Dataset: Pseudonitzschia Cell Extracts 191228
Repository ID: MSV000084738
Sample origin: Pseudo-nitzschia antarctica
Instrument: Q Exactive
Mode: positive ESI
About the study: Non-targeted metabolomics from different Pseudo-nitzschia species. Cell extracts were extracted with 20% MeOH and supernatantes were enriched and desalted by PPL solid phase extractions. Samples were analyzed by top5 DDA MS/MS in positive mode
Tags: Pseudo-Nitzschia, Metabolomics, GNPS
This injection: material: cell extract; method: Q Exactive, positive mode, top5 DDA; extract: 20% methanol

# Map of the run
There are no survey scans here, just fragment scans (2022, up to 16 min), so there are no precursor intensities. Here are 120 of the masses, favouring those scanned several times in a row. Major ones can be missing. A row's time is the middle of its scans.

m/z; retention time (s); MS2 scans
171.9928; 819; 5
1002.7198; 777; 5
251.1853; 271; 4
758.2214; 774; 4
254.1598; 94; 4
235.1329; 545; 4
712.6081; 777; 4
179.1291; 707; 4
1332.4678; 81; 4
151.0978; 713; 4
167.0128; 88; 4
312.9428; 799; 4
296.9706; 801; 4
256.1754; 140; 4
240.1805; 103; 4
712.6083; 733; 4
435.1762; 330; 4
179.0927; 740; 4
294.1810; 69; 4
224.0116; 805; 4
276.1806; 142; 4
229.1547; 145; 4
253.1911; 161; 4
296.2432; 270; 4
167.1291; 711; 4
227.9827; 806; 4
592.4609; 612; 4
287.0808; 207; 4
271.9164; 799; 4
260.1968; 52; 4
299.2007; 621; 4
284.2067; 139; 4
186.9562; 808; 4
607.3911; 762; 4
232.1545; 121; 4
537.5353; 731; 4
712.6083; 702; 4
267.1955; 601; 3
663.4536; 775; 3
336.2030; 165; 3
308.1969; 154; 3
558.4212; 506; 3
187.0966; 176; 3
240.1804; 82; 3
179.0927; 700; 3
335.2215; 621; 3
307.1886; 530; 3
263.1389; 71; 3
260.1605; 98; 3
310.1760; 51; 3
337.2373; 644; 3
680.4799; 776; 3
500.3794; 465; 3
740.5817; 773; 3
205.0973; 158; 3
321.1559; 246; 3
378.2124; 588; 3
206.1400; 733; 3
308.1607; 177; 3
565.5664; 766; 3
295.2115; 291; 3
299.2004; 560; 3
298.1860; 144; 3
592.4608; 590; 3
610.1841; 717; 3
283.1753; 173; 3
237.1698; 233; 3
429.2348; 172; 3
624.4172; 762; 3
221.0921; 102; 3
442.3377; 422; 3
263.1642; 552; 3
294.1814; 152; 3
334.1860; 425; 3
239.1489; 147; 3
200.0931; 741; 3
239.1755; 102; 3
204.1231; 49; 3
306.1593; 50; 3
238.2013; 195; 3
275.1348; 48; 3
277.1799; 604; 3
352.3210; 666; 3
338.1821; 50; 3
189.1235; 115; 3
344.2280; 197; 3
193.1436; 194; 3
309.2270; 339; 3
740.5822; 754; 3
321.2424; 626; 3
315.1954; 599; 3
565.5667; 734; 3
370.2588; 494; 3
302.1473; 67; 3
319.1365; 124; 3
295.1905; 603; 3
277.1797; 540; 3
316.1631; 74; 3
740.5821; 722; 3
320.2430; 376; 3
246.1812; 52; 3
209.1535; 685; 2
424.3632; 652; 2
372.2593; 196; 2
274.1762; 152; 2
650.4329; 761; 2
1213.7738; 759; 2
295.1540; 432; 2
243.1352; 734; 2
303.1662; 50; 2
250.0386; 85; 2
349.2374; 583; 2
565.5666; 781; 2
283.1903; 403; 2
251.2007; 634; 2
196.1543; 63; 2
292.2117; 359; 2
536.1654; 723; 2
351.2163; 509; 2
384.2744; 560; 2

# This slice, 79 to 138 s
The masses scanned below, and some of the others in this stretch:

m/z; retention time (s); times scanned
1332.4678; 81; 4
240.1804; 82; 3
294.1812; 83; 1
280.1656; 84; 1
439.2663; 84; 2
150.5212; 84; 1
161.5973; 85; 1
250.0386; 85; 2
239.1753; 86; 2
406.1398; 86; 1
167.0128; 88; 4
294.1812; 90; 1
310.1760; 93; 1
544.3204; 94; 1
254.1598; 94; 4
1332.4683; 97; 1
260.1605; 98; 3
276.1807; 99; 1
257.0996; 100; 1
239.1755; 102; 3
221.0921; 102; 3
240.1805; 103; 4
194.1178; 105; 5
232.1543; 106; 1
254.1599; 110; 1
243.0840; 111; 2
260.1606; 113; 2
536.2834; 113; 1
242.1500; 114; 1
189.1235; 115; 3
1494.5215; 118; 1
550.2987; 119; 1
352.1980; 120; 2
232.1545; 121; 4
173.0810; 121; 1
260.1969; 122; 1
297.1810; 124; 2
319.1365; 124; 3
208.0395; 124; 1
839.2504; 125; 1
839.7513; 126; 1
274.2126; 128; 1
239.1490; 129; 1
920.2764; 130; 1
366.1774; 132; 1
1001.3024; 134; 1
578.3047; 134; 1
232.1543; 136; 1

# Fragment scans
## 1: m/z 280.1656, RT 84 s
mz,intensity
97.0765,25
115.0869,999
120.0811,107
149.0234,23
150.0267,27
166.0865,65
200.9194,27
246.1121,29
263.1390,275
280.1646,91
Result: Likely formula C14H21N3O3 ([M+H]+, ion C14H22N3O3+). Confidence 0.98. Likely class: Carboxylic acids and derivatives.
Structure candidates for C14H21N3O3 [M+H]+, most likely first: 2-[[(2R)-2,5-diaminopentanoyl]amino]-3-phenylpropanoic acid, NCCCC(N)C(=O)NC(Cc1ccccc1)C(=O)O (in silico): 13%; not listed: 87%
Fragment ions: 115.0869 C5H11N2O+; 120.0811 C8H10N+; 166.0865 C9H12NO2+; 263.1390 C14H19N2O3+; 280.1646 C14H22N3O3+ (precursor)

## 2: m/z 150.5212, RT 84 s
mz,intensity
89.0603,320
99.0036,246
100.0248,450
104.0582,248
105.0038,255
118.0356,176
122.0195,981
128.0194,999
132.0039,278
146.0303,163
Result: No confident match or formula.

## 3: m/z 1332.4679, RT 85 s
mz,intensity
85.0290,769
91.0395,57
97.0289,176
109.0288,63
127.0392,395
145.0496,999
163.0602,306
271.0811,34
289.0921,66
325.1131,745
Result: By mass alone: 127.0392 C6H7O3+, 109.0288 C6H5O2+, 97.0289 C5H5O2+, 91.0395 C3H7O3+, 85.0290 C4H5O2+.

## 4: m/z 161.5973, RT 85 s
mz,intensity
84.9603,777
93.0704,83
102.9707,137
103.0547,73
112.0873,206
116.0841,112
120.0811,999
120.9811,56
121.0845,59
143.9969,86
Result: No confident match or formula.

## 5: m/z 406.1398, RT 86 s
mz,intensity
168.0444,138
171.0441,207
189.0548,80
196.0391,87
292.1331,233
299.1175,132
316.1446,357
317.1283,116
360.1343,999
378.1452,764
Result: Likely formula C22H19N3O5 ([M+H]+, ion C22H20N3O5+). Confidence 0.72.
Fragment ions: 168.0444 C11H6NO+; 171.0441 C11H7O2+; 189.0548 C11H9O3+; 292.1331 C19H18NO2+; 316.1446 C20H18N3O+; 317.1283 C20H17N2O2+; 360.1343 C21H18N3O3+; 378.1452 C21H20N3O4+

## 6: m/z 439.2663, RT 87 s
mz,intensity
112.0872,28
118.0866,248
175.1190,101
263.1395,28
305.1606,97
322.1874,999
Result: By mass alone: 118.0866 C5H12NO2+.

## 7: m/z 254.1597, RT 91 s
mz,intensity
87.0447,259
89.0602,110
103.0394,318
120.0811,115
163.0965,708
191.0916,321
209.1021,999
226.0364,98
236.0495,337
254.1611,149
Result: Likely formula C10H20O6 ([M+NH4]+, ion C10H24NO6+). Confidence 0.93.
Structure candidates for C10H20O6 [M+NH4]+, most likely first: ethyl 2-[2-[2-(2-hydroxyethoxy)ethoxy]ethoxy]acetate, CCOC(=O)COCCOCCOCCO: 23%; not listed: 77%
Fragment ions: 87.0447 C4H7O2+; 89.0602 C4H9O2+; 103.0394 C4H7O3+; 163.0965 C7H15O4+; 191.0916 C8H15O5+; 209.1021 C8H17O6+; 254.1611 C10H24NO6+ (precursor)

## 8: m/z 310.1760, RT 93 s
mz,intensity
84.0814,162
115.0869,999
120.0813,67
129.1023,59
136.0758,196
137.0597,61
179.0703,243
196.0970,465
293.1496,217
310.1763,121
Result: Likely formula C15H23N3O4 ([M+H]+, ion C15H24N3O4+). Confidence 0.97. Likely class: Carboxylic acids and derivatives.
Structure candidates for C15H23N3O4 [M+H]+, most likely first: COC(=O)C(Cc1ccc(O)cc1)NC(=O)C(N)CCCN (in silico): 19%; not listed: 81%
Fragment ions: 84.0814 C5H10N+; 115.0869 C5H11N2O+; 120.0813 C8H10N+; 129.1023 C6H13N2O+; 136.0758 C8H10NO+; 137.0597 C8H9O2+; 179.0703 C10H11O3+; 196.0970 C10H14NO3+; 293.1496 C15H21N2O4+; 310.1763 C15H24N3O4+ (precursor)

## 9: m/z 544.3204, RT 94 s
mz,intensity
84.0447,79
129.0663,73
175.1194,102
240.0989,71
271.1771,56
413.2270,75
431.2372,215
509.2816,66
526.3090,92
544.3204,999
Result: Tentative composition C22H42N9O7+. Confidence 0.63.
Fragment ions: 84.0447 C4H6NO+; 129.0663 C5H9N2O2+; 175.1194 C6H15N4O2+; 271.1771 C12H23N4O3+; 413.2270 C16H29N8O5+; 431.2372 C16H31N8O6+; 544.3204 C22H42N9O7+ (precursor)

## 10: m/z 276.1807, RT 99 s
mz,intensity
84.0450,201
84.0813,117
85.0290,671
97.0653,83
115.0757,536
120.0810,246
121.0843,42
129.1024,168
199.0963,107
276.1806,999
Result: Likely formula C13H25NO5 ([M+H]+, ion C13H26NO5+). Confidence 0.90.
Fragment ions: 84.0450 C4H6NO+; 84.0813 C5H10N+; 85.0290 C4H5O2+; 97.0653 C6H9O+; 115.0757 C6H11O2+; 120.0810 C8H10N+; 199.0963 C10H15O4+; 276.1806 C13H26NO5+ (precursor)

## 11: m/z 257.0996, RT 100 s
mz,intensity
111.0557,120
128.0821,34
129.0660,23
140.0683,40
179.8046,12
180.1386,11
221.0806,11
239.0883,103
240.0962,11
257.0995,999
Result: By mass alone: 129.0660 C5H9N2O2+, 128.0821 C5H10N3O+, 111.0557 C5H7N2O+.

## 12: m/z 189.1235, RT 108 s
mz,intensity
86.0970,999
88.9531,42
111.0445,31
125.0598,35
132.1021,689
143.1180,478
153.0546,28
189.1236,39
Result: Likely formula C8H16N2O3 ([M+H]+, ion C8H17N2O3+). Confidence 0.97. Likely class: Carboxylic acids and derivatives.
Structure candidates for C8H16N2O3 [M+H]+, most likely first: Gly-Ile, CCC(C)C(NC(=O)CN)C(=O)O: 15%; Gly-Leu, CC(C)CC(NC(=O)CN)C(=O)O: 12%; not listed: 73%
Fragment ions: 86.0970 C5H12N+; 132.1021 C6H14NO2+; 143.1180 C7H15N2O+; 189.1236 C8H17N2O3+ (precursor)

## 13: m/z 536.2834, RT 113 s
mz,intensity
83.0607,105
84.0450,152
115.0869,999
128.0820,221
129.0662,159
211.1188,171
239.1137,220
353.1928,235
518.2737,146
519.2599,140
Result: Tentative composition C24H38N7O7+. Confidence 0.81.
Fragment ions: 83.0607 C4H7N2+; 84.0450 C4H6NO+; 115.0869 C5H11N2O+; 128.0820 C5H10N3O+; 129.0662 C5H9N2O2+; 518.2737 C24H36N7O6+

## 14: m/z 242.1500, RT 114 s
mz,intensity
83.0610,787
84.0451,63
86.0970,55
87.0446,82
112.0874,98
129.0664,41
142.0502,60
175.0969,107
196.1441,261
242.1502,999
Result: Likely formula C11H19N3O3 ([M+H]+, ion C11H20N3O3+). Confidence 0.84. Likely class: Carboxylic acids and derivatives.
Structure candidates for C11H19N3O3 [M+H]+, most likely first: CCC(C)C(NC(=O)C1CCC(N)=N1)C(=O)O (in silico): 10%; CC(C)CC(NC(=O)C1CCC(N)=N1)C(=O)O (in silico): 9%; not listed: 81%
Fragment ions: 83.0610 C4H7N2+; 84.0451 C4H6NO+; 86.0970 C5H12N+; 87.0446 C4H7O2+; 112.0874 C5H10N3+; 129.0664 C5H9N2O2+; 142.0502 C6H8NO3+; 196.1441 C10H18N3O+; 242.1502 C11H20N3O3+ (precursor)

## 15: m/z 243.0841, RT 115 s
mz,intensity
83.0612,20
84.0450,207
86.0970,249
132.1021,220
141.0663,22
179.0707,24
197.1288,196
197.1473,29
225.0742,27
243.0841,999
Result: Neutral losses: H2O to 225.0742. By mass alone: 141.0663 C6H9N2O2+, 84.0450 C4H6NO+, 83.0612 C4H7N2+. Possible markers: 84.0450 (glutamate or glutamine fragment).

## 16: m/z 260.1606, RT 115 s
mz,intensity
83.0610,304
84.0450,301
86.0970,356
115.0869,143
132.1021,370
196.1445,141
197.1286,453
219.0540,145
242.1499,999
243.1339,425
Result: Likely formula C11H21N3O4 ([M+H]+, ion C11H22N3O4+). Confidence 0.97. Likely class: Carboxylic acids and derivatives.
Structure candidates for C11H21N3O4 [M+H]+, most likely first: Gln-Ile, CCC(C)C(NC(=O)C(N)CCC(N)=O)C(=O)O: 10%; Gln-Leu, CC(C)CC(NC(=O)C(N)CCC(N)=O)C(=O)O: 6%; not listed: 84%
Fragment ions: 83.0610 C4H7N2+; 84.0450 C4H6NO+; 86.0970 C5H12N+; 115.0869 C5H11N2O+; 132.1021 C6H14NO2+; 196.1445 C10H18N3O+; 197.1286 C10H17N2O2+; 242.1499 C11H20N3O3+; 243.1339 C11H19N2O4+

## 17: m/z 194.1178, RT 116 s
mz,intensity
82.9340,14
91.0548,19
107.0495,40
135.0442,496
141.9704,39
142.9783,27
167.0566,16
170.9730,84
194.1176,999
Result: Ion formula C11H16NO2+; adduct and structure open. Confidence 0.99.
Fragment ions: 107.0495 C7H7O+; 135.0442 C8H7O2+; 194.1176 C11H16NO2+ (precursor)

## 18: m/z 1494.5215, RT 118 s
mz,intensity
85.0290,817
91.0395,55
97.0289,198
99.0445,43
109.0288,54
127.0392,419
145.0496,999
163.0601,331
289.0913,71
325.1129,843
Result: By mass alone: 127.0392 C6H7O3+, 109.0288 C6H5O2+, 97.0289 C5H5O2+, 91.0395 C3H7O3+, 85.0290 C4H5O2+.

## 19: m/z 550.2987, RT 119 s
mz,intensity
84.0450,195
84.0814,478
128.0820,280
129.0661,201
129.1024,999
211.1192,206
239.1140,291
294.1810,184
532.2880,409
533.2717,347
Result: Tentative composition C25H40N7O7+. Confidence 0.60.
Fragment ions: 84.0450 C4H6NO+; 84.0814 C5H10N+; 128.0820 C5H10N3O+; 129.0661 C5H9N2O2+; 129.1024 C6H13N2O+; 294.1810 C13H22N6O2+•; 532.2880 C25H38N7O6+; 533.2717 C25H37N6O7+

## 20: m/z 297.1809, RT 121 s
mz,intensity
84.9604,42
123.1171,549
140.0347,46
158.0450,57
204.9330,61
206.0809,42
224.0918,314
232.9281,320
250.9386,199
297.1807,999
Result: Tentative composition C15H25N2O4+. The call may need more than this one scan. Confidence 0.79.
Fragment ions: 123.1171 C9H15+; 140.0347 C6H6NO3+; 158.0450 C6H8NO4+; 224.0918 C11H14NO4+; 297.1807 C15H25N2O4+ (precursor)

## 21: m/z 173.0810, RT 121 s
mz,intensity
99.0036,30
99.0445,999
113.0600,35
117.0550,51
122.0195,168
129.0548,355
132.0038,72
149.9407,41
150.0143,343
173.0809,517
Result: Ion formula C8H13O4+; adduct and structure open. May be an in-source fragment. Confidence 0.98.
Fragment ions: 99.0445 C5H7O2+; 117.0550 C5H9O3+; 129.0548 C6H9O3+; 173.0809 C8H13O4+ (precursor)

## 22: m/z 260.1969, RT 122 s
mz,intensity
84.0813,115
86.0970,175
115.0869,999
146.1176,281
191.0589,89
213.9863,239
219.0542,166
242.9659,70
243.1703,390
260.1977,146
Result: Likely formula C12H25N3O3 ([M+H]+, ion C12H26N3O3+). Confidence 0.84. Likely class: Carboxylic acids and derivatives.
Fragment ions: 84.0813 C5H10N+; 86.0970 C5H12N+; 115.0869 C5H11N2O+; 146.1176 C7H16NO2+; 243.1703 C12H23N2O3+; 260.1977 C12H26N3O3+ (precursor)

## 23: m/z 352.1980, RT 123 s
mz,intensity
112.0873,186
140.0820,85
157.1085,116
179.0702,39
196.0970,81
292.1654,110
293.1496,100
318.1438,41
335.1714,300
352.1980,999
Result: Likely formula C16H25N5O4 ([M+H]+, ion C16H26N5O4+). Confidence 0.99. Likely class: Carboxylic acids and derivatives.
Fragment ions: 112.0873 C5H10N3+; 140.0820 C6H10N3O+; 157.1085 C6H13N4O+; 179.0702 C10H11O3+; 196.0970 C10H14NO3+; 293.1496 C15H21N2O4+; 335.1714 C16H23N4O4+; 352.1980 C16H26N5O4+ (precursor)

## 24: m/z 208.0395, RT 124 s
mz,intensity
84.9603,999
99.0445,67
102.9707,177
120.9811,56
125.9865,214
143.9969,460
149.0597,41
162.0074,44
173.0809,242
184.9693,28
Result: Reads as calcium adduct ion (CaC7H10N3O2+). Confidence 0.80.

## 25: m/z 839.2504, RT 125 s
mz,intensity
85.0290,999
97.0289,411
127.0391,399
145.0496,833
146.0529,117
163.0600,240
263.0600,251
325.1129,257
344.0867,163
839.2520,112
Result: By mass alone: 127.0391 C6H7O3+, 97.0289 C5H5O2+, 85.0290 C4H5O2+.

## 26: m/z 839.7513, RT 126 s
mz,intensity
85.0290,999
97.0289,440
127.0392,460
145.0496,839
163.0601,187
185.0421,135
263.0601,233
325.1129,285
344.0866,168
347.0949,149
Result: By mass alone: 127.0392 C6H7O3+, 97.0289 C5H5O2+, 85.0290 C4H5O2+.

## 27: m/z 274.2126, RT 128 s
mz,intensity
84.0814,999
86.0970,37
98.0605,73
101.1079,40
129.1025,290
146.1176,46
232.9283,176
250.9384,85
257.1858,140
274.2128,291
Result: Likely formula C13H27N3O3 ([M+H]+, ion C13H28N3O3+). Confidence 0.86. Likely class: Carboxylic acids and derivatives.
Fragment ions: 84.0814 C5H10N+; 98.0605 C5H8NO+; 129.1025 C6H13N2O+; 146.1176 C7H16NO2+; 257.1858 C13H25N2O3+; 274.2128 C13H28N3O3+ (precursor)

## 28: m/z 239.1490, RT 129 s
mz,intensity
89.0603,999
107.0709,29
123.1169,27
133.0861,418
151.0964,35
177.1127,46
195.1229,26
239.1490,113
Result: Ion formula C10H23O6+; adduct and structure open. Confidence 1.00. Likely class: Organooxygen compounds. May be an in-source fragment.
Fragment ions: 89.0603 C4H9O2+; 133.0861 C6H13O3+; 177.1127 C8H17O4+; 239.1490 C10H23O6+ (precursor)

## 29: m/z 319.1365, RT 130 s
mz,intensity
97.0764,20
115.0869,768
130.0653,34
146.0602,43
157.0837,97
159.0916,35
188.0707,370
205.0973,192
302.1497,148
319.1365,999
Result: Neutral losses: C6H10O5 to 157.0837. By mass alone: 115.0869 C5H11N2O+.

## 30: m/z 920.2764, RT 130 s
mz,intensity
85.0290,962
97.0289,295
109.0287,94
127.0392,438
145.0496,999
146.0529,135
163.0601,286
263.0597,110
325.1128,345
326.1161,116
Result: Tentative composition C49H46NO17+. Confidence 0.60.
Fragment ions: 85.0290 C4H5O2+; 97.0289 C5H5O2+; 109.0287 C6H5O2+; 127.0392 C6H7O3+; 145.0496 C6H9O4+; 163.0601 C6H11O5+; 325.1128 C12H21O10+

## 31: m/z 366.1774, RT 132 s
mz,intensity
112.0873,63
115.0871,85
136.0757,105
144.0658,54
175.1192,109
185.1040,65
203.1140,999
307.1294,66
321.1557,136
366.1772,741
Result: Likely formula C16H23N5O5 ([M+H]+, ion C16H24N5O5+). Confidence 0.81.
Structure candidates for C16H23N5O5 [M+H]+, most likely first: CC(NC(=O)C(N)Cc1ccc(O)cc1)C(=O)NCC(=O)NCC(N)=O: 10%; not listed: 90%
Fragment ions: 112.0873 C5H10N3+; 115.0871 C5H11N2O+; 136.0757 C8H10NO+; 144.0658 C6H10NO3+; 175.1192 C6H15N4O2+; 185.1040 C7H13N4O2+; 203.1140 C7H15N4O3+; 307.1294 C15H19N2O5+; 321.1557 C15H21N4O4+; 366.1772 C16H24N5O5+ (precursor)

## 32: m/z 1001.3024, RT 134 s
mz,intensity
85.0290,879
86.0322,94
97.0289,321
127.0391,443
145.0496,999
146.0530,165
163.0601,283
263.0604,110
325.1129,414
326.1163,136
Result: By mass alone: 127.0391 C6H7O3+, 97.0289 C5H5O2+, 85.0290 C4H5O2+.

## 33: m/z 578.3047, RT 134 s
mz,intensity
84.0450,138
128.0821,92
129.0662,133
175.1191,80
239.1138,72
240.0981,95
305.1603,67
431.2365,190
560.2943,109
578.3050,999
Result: Likely formula C25H39N9O7 ([M+H]+, ion C25H40N9O7+). Confidence 0.71. Likely class: Polypeptides.
Fragment ions: 84.0450 C4H6NO+; 128.0821 C5H10N3O+; 129.0662 C5H9N2O2+; 175.1191 C6H15N4O2+; 240.0981 C10H14N3O4+; 305.1603 C14H25O7+; 431.2365 C16H31N8O6+; 560.2943 C25H38N9O6+; 578.3050 C25H40N9O7+ (precursor)

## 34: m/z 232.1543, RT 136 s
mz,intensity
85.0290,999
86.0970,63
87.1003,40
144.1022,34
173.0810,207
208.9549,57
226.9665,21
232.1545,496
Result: Fragments are those of a acylcarnitine. Mass fits CAR 4:0, C11H21NO4, as [M+H]+. The spectrum gives chain length, not branching or attachment site.
Fragment ions: 85.0290 C4H5O2+; 86.0970 C5H12N+; 173.0810 C8H13O4+; 232.1545 C11H22NO4+ (precursor)

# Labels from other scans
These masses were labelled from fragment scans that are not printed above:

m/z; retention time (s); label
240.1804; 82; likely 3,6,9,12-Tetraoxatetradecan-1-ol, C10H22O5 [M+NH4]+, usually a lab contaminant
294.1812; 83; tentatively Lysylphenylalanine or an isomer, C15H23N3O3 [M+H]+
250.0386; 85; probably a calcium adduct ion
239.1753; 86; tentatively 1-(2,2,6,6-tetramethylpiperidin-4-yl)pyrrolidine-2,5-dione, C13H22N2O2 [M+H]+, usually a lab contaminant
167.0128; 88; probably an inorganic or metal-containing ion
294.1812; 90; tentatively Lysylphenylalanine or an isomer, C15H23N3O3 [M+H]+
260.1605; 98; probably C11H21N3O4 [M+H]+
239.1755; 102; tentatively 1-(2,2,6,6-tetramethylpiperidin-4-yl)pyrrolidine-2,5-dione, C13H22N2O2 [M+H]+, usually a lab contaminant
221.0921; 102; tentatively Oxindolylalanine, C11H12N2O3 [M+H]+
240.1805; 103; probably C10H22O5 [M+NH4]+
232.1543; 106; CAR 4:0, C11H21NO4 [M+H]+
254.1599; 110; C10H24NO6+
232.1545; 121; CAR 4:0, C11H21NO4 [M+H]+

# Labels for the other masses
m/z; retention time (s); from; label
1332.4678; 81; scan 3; unknown
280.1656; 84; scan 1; probably C14H21N3O3 [M+H]+
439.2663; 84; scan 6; unknown
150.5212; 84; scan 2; unknown
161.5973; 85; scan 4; unknown
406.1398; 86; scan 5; probably C22H19N3O5 [M+H]+
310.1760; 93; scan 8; probably C15H23N3O4 [M+H]+
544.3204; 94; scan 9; tentatively C22H42N9O7+
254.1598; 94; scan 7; probably C10H20O6 [M+NH4]+
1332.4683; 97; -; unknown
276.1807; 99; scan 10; probably C13H25NO5 [M+H]+
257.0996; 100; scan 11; unknown
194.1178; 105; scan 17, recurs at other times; C11H16NO2+ (perhaps background, or a peak's tail)
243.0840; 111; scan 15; unknown
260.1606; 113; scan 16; probably C11H21N3O4 [M+H]+
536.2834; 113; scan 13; tentatively C24H38N7O7+
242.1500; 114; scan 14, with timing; probably [M+H-H2O]+ of the molecule that gives 260.1606 (C11H21N3O4)
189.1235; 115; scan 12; probably C8H16N2O3 [M+H]+
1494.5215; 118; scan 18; unknown
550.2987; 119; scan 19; tentatively C25H40N7O7+
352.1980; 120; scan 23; probably C16H25N5O4 [M+H]+
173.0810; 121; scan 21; C8H13O4+
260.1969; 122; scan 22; probably C12H25N3O3 [M+H]+
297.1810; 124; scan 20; tentatively C15H25N2O4+
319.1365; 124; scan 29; unknown
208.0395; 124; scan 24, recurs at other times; probably a calcium adduct ion (perhaps background, or a peak's tail)
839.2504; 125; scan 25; unknown
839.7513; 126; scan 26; unknown
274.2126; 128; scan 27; probably C13H27N3O3 [M+H]+
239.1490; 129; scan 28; C10H23O6+
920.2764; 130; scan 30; tentatively C49H46NO17+
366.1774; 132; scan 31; probably C16H23N5O5 [M+H]+
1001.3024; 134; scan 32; unknown
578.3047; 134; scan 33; probably C25H39N9O7 [M+H]+
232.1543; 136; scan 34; CAR 4:0, C11H21NO4 [M+H]+

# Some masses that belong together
- At 113 s, 2 masses probably come from one molecule, C11H21N3O4: 260.1606 [M+H]+ and 242.1500 [M+H-H2O]+.